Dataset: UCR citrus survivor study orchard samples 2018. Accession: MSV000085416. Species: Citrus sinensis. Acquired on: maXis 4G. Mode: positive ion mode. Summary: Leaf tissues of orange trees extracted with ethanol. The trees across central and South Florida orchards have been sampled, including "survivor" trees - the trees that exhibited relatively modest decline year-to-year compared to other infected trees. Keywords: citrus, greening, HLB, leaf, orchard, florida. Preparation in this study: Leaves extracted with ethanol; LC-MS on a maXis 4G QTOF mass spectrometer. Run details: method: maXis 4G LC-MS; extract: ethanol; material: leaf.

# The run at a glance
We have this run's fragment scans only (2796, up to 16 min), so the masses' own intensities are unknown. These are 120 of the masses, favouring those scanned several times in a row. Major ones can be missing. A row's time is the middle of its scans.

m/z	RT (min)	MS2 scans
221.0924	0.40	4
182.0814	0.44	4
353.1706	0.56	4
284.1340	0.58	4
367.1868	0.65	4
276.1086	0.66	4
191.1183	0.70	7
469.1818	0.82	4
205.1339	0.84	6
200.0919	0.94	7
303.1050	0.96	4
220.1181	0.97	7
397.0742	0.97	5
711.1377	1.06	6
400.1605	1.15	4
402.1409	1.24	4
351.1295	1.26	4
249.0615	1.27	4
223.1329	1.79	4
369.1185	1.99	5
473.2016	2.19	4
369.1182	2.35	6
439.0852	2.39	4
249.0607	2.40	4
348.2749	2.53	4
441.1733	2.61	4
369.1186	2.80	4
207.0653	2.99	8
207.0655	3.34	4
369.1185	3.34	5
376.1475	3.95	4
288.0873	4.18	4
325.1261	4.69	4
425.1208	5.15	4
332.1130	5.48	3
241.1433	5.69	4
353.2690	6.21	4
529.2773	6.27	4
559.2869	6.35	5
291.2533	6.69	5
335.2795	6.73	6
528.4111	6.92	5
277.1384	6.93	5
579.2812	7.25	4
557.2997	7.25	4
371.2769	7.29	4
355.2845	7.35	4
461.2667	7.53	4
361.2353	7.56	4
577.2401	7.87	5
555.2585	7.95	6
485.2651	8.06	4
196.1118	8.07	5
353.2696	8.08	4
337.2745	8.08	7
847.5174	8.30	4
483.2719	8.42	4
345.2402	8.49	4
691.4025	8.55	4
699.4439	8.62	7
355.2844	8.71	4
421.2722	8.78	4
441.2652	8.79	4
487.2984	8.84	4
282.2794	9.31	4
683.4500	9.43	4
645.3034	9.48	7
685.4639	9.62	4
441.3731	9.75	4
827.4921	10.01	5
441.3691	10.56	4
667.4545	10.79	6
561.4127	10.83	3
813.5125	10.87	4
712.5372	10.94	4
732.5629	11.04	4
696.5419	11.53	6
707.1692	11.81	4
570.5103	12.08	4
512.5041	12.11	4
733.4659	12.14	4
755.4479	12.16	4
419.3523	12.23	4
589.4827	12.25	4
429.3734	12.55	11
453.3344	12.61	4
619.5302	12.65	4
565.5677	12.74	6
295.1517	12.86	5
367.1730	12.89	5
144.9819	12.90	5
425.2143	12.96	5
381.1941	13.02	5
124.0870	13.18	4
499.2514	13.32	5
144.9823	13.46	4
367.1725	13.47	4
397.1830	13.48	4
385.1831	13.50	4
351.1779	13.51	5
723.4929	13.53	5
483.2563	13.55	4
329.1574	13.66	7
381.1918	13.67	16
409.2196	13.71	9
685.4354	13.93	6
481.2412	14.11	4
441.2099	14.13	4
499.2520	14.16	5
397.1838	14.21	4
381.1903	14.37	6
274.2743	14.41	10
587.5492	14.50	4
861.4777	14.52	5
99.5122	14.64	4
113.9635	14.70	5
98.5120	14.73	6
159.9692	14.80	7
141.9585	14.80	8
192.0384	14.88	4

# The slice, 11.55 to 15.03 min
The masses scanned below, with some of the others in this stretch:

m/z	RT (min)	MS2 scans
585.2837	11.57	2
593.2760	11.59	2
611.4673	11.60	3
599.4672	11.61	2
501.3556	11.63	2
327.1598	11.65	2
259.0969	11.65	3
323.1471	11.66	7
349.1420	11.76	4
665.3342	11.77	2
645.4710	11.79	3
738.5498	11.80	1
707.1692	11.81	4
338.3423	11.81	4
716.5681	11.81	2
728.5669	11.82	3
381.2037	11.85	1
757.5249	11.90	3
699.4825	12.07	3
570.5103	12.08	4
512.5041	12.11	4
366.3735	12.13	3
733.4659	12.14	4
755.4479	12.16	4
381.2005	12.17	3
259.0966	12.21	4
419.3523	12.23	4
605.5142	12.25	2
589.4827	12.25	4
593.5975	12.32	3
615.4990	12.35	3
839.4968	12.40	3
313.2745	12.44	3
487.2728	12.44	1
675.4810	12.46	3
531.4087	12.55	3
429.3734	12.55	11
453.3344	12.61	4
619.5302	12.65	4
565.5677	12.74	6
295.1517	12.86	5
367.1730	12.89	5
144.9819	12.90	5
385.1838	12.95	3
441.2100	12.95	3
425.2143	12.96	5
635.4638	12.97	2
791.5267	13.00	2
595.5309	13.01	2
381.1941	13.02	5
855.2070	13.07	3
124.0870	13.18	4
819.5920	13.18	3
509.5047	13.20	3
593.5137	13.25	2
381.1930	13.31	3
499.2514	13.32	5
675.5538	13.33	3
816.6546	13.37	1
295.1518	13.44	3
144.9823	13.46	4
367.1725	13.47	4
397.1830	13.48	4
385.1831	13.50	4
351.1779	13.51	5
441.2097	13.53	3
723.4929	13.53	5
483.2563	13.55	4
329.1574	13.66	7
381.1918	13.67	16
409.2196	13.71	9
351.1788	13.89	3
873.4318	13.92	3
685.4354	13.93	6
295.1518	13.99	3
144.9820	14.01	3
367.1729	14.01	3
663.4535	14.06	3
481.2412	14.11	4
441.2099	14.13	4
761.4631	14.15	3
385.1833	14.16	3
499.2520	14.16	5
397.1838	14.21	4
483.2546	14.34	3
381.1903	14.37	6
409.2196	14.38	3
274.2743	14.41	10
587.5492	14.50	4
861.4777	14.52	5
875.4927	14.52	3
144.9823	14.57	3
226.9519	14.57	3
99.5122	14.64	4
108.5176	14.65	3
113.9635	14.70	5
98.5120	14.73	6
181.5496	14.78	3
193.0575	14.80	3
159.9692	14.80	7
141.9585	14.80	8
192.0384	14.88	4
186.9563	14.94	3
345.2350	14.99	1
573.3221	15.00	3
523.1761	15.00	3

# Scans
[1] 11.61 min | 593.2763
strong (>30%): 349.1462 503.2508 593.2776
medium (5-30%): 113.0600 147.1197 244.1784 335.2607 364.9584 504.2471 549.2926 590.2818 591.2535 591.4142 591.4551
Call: Tentative composition C35H37N4O5+. A better scan would help confirm this.

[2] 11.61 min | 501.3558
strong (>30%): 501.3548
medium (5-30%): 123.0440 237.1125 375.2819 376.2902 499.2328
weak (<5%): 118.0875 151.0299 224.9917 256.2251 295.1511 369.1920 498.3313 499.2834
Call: Tentative composition C29H50NaO5+. Another ion of the same compound would help confirm this.

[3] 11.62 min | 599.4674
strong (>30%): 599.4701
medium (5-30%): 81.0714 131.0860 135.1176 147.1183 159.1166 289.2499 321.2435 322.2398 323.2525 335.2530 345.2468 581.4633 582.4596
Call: Tentative composition C38H63O5+.

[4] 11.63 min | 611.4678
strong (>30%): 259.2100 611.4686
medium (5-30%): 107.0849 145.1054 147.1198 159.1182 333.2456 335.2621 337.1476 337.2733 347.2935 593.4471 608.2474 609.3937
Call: Ion formula C39H63O5+; adduct and structure open.

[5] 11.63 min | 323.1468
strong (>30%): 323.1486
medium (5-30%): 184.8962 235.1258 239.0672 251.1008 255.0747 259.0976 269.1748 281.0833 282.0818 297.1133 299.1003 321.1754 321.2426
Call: No annotation.

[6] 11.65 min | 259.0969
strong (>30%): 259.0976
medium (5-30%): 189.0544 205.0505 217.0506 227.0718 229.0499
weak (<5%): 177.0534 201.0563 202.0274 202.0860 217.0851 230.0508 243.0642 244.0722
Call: Ion formula C15H15O4+; adduct and structure open. A better scan would help confirm this.
Chance of each structure for C15H14O4 [M+H]+: 4-methoxy-8,8-dimethylpyrano[2,3-f]chromen-2-one, COc1cc(=O)oc2c3c(ccc12)OC(C)(C)C=C3 13%; Alloxanthoxyletin, COc1cc2oc(=O)ccc2c2c1C=CC(C)(C)O2 10%; Xanthoxyletin, COc1c2c(cc3oc(=O)ccc13)OC(C)(C)C=C2 9%; 5-Methoxyseselin, COc1cc2c(c3oc(=O)ccc13)C=CC(C)(C)O2 8%; 5-methoxy-2,2-dimethylpyrano[3,2-h]chromen-9-one, COc1cc2ccc(=O)oc2c2c1C=CC(C)(C)O2 4%; not listed 56%
Peaks: 259.0976 C15H15O4+ (precursor); 244.0722 C14H12O4+•; 243.0642 C14H11O4+ (CH4 lost); 229.0499 C13H9O4+ (C2H6 lost); 217.0851 C13H13O3+ (C2H2O lost); 217.0506 C12H9O4+ (C3H6 lost); 205.0505 C11H9O4+ (C4H6 lost); 189.0544 C11H9O3+ (C4H6O lost)

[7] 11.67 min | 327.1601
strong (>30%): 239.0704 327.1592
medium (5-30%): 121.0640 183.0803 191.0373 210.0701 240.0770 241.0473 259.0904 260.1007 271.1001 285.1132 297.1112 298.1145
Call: Ion C20H23O4+, likely [M+H]+ of C20H22O4; structure open.

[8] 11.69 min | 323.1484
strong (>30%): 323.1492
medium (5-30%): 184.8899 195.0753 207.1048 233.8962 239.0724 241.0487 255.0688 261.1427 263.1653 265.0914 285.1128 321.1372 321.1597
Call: No confident match or formula.

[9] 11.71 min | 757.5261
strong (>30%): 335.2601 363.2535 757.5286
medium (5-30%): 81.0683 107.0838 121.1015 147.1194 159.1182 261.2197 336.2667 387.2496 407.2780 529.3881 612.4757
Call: Tentative composition C45H73O9+. A better scan would help confirm this.

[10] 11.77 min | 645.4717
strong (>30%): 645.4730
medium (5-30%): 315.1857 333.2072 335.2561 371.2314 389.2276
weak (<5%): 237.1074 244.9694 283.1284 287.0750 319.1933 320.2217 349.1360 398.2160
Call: Ion formula C37H66NaO7+; adduct and structure open. A better scan would help confirm this.

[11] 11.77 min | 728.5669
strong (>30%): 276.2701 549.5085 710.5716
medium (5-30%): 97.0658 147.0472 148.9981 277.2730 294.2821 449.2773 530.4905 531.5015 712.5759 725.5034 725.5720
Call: Tentative composition C41H78NO9+.

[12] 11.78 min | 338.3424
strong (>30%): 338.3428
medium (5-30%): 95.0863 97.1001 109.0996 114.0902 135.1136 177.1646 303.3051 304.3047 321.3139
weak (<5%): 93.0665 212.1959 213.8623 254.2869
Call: Probably FA 22:1 amide, C22H43NO, as [M+H]+.

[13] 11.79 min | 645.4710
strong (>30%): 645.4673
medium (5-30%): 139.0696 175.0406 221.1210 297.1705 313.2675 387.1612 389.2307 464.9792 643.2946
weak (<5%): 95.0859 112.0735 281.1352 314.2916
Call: Tentative composition C37H66NaO7+. A better scan would help confirm this.

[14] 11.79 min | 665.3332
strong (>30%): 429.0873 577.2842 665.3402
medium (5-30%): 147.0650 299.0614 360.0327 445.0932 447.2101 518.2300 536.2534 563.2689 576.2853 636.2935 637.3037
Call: Neutral losses: C2H4 to 637.3037.

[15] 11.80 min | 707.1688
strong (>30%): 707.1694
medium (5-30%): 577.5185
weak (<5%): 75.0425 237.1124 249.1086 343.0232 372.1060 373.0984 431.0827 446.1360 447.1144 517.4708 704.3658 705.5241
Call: Not annotated.

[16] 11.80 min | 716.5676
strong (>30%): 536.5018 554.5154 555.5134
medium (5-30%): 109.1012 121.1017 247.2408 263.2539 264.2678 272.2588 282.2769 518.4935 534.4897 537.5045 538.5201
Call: Lipid HexCer 34:0;O4 (C40H79NO10, [M+H-H2O]+); chains and positions are not fixed.
Peaks: 555.5134 C38H67O2+; 554.5154 C34H68NO4+ (C6H10O5 lost); 538.5201 C34H68NO3+ (C6H10O6 lost); 536.5018 C34H66NO3+ (C6H12O6 lost); 534.4897 C34H64NO3+ (C6H14O6 lost); 518.4935 C34H64NO2+ (C6H14O7 lost); 272.2588 C16H34NO2+; 264.2678 C18H34N+; 247.2408 C18H31+; 121.1017 C9H13+; 109.1012 C8H13+

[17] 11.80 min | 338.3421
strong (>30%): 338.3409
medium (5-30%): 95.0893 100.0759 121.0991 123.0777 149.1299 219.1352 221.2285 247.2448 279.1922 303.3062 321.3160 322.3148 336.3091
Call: Tentative composition C22H44NO+.

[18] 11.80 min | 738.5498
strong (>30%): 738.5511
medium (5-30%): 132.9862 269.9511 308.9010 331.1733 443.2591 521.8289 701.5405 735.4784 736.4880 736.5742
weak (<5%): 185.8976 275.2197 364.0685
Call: Tentative composition C40H77NNaO9+. Another ion of the same compound would help confirm this.

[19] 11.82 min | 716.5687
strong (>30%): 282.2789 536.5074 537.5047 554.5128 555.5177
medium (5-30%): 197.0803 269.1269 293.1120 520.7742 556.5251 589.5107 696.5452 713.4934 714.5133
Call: Tentative composition C40H78NO9+. A better scan would help confirm this.

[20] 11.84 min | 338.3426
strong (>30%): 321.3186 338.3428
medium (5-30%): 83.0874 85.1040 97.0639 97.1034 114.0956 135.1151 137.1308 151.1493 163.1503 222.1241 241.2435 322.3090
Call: Tentative composition C22H44NO+.

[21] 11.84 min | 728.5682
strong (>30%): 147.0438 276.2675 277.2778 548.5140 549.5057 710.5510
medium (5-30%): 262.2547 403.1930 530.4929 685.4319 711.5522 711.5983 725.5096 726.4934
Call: Ion C41H78NO9+, likely [M+H]+ of C41H77NO9; structure open.

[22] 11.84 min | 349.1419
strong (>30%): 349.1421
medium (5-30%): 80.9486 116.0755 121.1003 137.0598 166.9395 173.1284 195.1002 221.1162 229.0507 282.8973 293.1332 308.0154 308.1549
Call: Ion formula C20H22NaO4+; adduct and structure open. Another ion of the same compound would help confirm this.

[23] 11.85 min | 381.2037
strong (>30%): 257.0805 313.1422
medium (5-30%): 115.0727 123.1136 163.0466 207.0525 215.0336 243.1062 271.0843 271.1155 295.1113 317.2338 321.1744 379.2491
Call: Tentative composition C22H30NaO4+.

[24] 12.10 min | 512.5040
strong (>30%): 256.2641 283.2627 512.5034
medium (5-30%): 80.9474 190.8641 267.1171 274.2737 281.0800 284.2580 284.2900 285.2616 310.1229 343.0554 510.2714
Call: Ion formula C32H66NO3+; adduct and structure open.
Peaks: 512.5034 C32H66NO3+ (precursor); 284.2580 C17H34NO2+; 283.2627 C18H35O2+; 274.2737 C16H36NO2+; 256.2641 C16H34NO+

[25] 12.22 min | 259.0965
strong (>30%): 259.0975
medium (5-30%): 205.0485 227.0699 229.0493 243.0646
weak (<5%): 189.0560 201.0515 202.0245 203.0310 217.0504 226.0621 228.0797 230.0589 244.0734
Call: Ion formula C15H15O4+; adduct and structure open.
Peaks: 259.0975 C15H15O4+ (precursor); 244.0734 C14H12O4+•; 243.0646 C14H11O4+ (CH4 lost); 229.0493 C13H9O4+ (C2H6 lost); 227.0699 C14H11O3+ (CH4O lost); 217.0504 C12H9O4+ (C3H6 lost); 205.0485 C11H9O4+ (C4H6 lost)

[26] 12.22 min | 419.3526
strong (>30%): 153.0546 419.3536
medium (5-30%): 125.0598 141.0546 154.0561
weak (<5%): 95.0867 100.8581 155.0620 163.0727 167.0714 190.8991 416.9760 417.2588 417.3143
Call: Ion C27H47O3+, likely [M+H]+ of C27H46O3; structure open.
Chance of each structure for C27H46O3 [M+H]+: CCCCCCCCCCCCCCCCCCCCC1=CC(=O)C=C(OC)C1=O (in silico) 8%; COc1c(O)cc(O)cc1CCC(C)CCCC(C)CCCC(C)CCC=C(C)C 4%; not listed 88%
Peaks: 419.3536 C27H47O3+ (precursor); 153.0546 C8H9O3+; 141.0546 C7H9O3+; 125.0598 C7H9O2+

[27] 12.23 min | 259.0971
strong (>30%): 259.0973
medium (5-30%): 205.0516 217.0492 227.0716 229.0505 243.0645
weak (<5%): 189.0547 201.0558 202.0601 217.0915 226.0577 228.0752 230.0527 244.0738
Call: Ion formula C15H15O4+; adduct and structure open. May be an in-source fragment.
Peaks: 259.0973 C15H15O4+ (precursor); 244.0738 C14H12O4+•; 243.0645 C14H11O4+ (CH4 lost); 229.0505 C13H9O4+ (C2H6 lost); 217.0492 C12H9O4+ (C3H6 lost); 189.0547 C11H9O3+ (C4H6O lost)

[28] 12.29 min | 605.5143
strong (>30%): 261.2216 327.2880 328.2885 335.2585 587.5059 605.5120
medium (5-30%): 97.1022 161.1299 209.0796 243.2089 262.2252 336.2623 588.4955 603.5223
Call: Ion C38H69O5+, likely [M+H]+ of C38H68O5; structure open. Class: Glycerolipids.
Peaks: 605.5120 C38H69O5+ (precursor); 587.5059 C38H67O4+ (H2O lost); 335.2585 C21H35O3+; 327.2880 C20H39O3+; 261.2216 C18H29O+

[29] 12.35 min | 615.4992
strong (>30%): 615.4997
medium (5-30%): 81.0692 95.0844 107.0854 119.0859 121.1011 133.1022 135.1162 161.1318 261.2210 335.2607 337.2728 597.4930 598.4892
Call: Tentative composition C39H67O5+.
Peaks: 615.4997 C39H67O5+ (precursor); 337.2728 C21H37O3+; 261.2210 C18H29O+; 161.1318 C12H17+; 135.1162 C10H15+; 121.1011 C9H13+; 119.0859 C9H11+; 107.0854 C8H11+; 81.0692 C6H9+

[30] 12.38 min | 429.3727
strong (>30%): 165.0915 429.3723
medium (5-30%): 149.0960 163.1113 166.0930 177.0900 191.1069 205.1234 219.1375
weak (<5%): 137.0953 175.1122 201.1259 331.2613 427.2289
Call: Ion formula C29H49O2+; adduct and structure open.
Peaks: 429.3723 C29H49O2+ (precursor); 331.2613 C22H35O2+ (C7H14 lost); 219.1375 C14H19O2+; 205.1234 C13H17O2+; 191.1069 C12H15O2+; 177.0900 C11H13O2+; 175.1122 C12H15O+; 165.0915 C10H13O2+; 163.1113 C11H15O+; 149.0960 C10H13O+; 137.0953 C9H13O+

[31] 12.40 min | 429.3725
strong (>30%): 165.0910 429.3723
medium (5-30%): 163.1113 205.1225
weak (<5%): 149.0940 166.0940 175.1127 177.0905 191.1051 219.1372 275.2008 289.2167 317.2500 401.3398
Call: Ion formula C29H49O2+; adduct and structure open.
Peaks: 429.3723 C29H49O2+ (precursor); 401.3398 C27H45O2+ (C2H4 lost); 289.2167 C19H29O2+ (C10H20 lost); 275.2008 C18H27O2+ (C11H22 lost); 219.1372 C14H19O2+; 205.1225 C13H17O2+; 177.0905 C11H13O2+; 175.1127 C12H15O+; 165.0910 C10H13O2+; 163.1113 C11H15O+

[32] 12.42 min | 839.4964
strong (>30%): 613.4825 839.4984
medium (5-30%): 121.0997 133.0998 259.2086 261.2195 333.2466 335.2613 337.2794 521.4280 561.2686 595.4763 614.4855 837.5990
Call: Tentative composition C45H75O12S+.
Peaks: 839.4984 C45H75O12S+ (precursor); 561.2686 C30H41O10+; 335.2613 C18H39O3S+; 333.2466 C18H37O3S+; 259.2086 C15H31OS+

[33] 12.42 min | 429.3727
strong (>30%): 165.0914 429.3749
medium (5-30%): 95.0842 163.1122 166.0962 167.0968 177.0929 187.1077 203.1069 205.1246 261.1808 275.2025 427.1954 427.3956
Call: Ion formula C29H49O2+; adduct and structure open.
Peaks: 429.3749 C29H49O2+ (precursor); 203.1069 C13H15O2+; 165.0914 C10H13O2+; 163.1122 C11H15O+

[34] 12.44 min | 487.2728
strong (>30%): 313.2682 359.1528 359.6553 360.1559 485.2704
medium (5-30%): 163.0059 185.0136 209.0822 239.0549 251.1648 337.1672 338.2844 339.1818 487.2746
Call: Unassigned.

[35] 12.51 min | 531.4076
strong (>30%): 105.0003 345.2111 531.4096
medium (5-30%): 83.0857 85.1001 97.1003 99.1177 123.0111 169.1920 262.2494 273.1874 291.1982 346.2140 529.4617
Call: C30H58O5S, [M+H]+, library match (level 2). SMILES CCCCCCCCCCCCOC(=O)CCSCCC(=O)OCCCCCCC(O)CCCCC Chain isomers are possible.
Peaks: 531.4096 C30H59O5S+ (precursor); 345.2111 C18H33O4S+ (C12H26O lost); 291.1982 C15H31O3S+; 273.1874 C15H29O2S+; 123.0111 C3H7O3S+; 105.0003 C3H5O2S+; 99.1177 C7H15+; 97.1003 C7H13+; 83.0857 C6H11+

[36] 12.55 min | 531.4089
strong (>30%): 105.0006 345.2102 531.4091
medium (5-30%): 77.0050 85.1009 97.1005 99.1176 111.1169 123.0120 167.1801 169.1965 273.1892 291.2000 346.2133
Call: [M+H]+ of C30H58O5S; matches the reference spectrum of CCCCCCCCCCCCOC(=O)CCSCCC(=O)OCCCCCCC(O)CCCCC. Chain isomers are possible.
Peaks: 531.4091 C30H59O5S+ (precursor); 345.2102 C18H33O4S+ (C12H26O lost); 291.2000 C15H31O3S+; 273.1892 C15H29O2S+; 167.1801 C12H23+; 111.1169 C8H15+; 105.0006 C3H5O2S+; 99.1176 C7H15+; 97.1005 C7H13+; 85.1009 C6H13+; 77.0050 C2H5OS+

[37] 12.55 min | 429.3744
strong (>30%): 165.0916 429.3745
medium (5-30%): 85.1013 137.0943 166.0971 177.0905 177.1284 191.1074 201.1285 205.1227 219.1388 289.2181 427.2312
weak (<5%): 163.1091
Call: Ion formula C29H49O2+; adduct and structure open.
Peaks: 429.3745 C29H49O2+ (precursor); 219.1388 C14H19O2+; 205.1227 C13H17O2+; 191.1074 C12H15O2+; 177.0905 C11H13O2+; 165.0916 C10H13O2+; 85.1013 C6H13+

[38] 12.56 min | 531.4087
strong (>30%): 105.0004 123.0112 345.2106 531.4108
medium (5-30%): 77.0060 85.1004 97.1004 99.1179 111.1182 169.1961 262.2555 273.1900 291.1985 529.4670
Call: Level 2: C30H58O5S | [M+H]+ | C(CCCCCCCCC)CCOC(=O)CCSCCC(=O)OCCCCCCC(O)CCCCC The spectrum does not place double bonds or branches.
Peaks: 531.4108 C30H59O5S+ (precursor); 345.2106 C18H33O4S+ (C12H26O lost); 291.1985 C15H31O3S+; 123.0112 C3H7O3S+; 105.0004 C3H5O2S+; 97.1004 C7H13+; 85.1004 C6H13+; 77.0060 C2H5OS+

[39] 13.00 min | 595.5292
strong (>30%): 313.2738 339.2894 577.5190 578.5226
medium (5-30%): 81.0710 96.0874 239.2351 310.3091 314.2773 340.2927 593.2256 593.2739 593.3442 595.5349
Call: Ion C37H71O5+, likely [M+H]+ of C37H70O5; structure open.
Peaks: 595.5349 C37H71O5+ (precursor); 577.5190 C37H69O4+ (H2O lost); 339.2894 C21H39O3+; 313.2738 C19H37O3+

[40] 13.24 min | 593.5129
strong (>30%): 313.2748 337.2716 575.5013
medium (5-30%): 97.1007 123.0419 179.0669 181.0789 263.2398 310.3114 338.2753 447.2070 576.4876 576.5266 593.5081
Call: Ion C37H69O5+, likely [M+H]+ of C37H68O5; structure open.

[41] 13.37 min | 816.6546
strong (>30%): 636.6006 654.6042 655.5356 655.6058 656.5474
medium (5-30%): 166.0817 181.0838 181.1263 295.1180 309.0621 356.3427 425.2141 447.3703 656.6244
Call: A weak lead: HexCer 40:1;O4, C46H89NO10, [M+H]+.

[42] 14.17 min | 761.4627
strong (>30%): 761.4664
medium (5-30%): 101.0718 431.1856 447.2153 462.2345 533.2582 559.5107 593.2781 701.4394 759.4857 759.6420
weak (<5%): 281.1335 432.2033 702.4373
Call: Neutral losses: C2H4O2 to 701.4394. Fragments with one fitting formula: 101.0718 C4H9N2O+.

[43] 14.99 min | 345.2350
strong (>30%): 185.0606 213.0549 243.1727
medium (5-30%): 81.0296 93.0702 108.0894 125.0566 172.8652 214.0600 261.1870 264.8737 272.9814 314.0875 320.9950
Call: Fragments with one fitting formula: 93.0702 C7H9+.

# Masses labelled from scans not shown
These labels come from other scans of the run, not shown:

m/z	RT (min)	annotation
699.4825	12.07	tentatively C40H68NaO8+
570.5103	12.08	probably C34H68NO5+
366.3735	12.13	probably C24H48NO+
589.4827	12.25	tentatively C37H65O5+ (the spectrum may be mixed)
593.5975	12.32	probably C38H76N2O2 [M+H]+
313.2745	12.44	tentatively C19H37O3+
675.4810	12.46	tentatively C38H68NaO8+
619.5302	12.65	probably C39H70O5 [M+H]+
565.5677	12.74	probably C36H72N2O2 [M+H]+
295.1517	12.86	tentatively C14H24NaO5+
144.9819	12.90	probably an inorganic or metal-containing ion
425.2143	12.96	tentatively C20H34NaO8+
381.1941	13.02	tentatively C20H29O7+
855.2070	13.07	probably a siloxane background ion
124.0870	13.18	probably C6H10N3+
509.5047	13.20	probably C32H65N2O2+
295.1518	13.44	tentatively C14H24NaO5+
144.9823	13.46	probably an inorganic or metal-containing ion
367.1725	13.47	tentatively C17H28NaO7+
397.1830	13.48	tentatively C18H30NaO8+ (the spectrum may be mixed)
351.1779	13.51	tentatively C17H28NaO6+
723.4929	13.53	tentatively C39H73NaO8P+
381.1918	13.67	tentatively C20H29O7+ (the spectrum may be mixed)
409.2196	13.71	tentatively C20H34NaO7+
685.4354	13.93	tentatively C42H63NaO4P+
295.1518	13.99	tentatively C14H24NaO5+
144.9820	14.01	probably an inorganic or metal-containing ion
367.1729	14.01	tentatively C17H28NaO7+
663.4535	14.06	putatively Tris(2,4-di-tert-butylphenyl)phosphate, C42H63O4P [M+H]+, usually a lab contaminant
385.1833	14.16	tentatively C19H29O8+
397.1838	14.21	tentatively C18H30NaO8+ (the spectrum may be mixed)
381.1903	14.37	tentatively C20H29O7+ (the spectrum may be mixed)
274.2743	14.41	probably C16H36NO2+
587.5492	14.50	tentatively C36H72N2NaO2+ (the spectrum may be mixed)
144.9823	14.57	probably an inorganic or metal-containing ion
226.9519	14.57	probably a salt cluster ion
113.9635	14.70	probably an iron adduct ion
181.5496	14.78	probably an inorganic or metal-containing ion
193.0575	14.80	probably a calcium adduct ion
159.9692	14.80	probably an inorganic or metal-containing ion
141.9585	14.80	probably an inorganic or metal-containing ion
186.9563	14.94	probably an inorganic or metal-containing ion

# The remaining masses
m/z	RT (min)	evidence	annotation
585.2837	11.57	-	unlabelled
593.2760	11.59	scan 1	tentatively C35H37N4O5+
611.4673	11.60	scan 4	probably C39H63O5+
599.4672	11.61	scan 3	tentatively C38H63O5+
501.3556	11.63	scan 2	tentatively C29H50NaO5+
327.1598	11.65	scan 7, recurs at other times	probably C20H22O4 [M+H]+ (perhaps background, or a peak's tail)
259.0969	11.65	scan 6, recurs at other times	probably C15H15O4+ (perhaps background, or a peak's tail)
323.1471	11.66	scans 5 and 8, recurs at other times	unlabelled (perhaps background, or a peak's tail)
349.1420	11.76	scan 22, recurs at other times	probably C20H22NaO4+ (perhaps background, or a peak's tail)
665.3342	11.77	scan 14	unlabelled
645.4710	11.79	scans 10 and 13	probably C37H66NaO7+
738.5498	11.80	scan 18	tentatively C40H77NNaO9+
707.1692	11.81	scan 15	unlabelled
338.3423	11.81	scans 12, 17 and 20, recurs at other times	likely FA 22:1 amide, C22H43NO [M+H]+, usually a lab contaminant (perhaps background, or a peak's tail)
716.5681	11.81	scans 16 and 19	HexCer 34:0;O4, C40H79NO10 [M+H-H2O]+
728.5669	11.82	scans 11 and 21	probably C41H77NO9 [M+H]+
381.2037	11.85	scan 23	tentatively C22H30NaO4+
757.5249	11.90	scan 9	tentatively C45H73O9+
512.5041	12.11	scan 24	C32H66NO3+
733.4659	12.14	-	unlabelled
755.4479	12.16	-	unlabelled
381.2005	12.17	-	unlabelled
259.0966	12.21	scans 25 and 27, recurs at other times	C15H15O4+ (perhaps background, or a peak's tail)
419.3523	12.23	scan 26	probably C27H46O3 [M+H]+
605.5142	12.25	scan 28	probably C38H68O5 [M+H]+
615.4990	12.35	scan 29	tentatively C39H67O5+
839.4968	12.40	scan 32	tentatively C45H75O12S+
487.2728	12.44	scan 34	unlabelled
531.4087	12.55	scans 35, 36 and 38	putatively CCCCCCCCCCCCOC(=O)CCSCCC(=O)OCCCCCCC(O)CCCCC or an isomer, C30H58O5S [M+H]+, usually a lab contaminant
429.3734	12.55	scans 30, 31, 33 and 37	C29H49O2+
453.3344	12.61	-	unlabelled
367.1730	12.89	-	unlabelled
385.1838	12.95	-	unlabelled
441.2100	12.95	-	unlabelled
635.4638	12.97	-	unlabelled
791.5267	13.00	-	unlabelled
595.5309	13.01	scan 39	probably C37H70O5 [M+H]+
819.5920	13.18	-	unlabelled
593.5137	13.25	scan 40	probably C37H68O5 [M+H]+
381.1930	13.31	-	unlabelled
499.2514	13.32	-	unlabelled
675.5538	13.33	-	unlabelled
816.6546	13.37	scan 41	tentatively HexCer 40:1;O4, C46H89NO10 [M+H]+
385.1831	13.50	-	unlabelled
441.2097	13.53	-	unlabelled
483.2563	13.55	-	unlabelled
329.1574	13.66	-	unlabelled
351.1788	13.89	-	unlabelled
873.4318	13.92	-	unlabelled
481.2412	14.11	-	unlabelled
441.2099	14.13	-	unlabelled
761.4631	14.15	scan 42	unlabelled
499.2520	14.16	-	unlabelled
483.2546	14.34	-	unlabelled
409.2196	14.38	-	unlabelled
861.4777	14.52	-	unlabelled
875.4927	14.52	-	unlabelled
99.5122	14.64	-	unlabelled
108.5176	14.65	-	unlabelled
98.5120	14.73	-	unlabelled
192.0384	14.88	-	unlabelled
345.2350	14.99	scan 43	unlabelled
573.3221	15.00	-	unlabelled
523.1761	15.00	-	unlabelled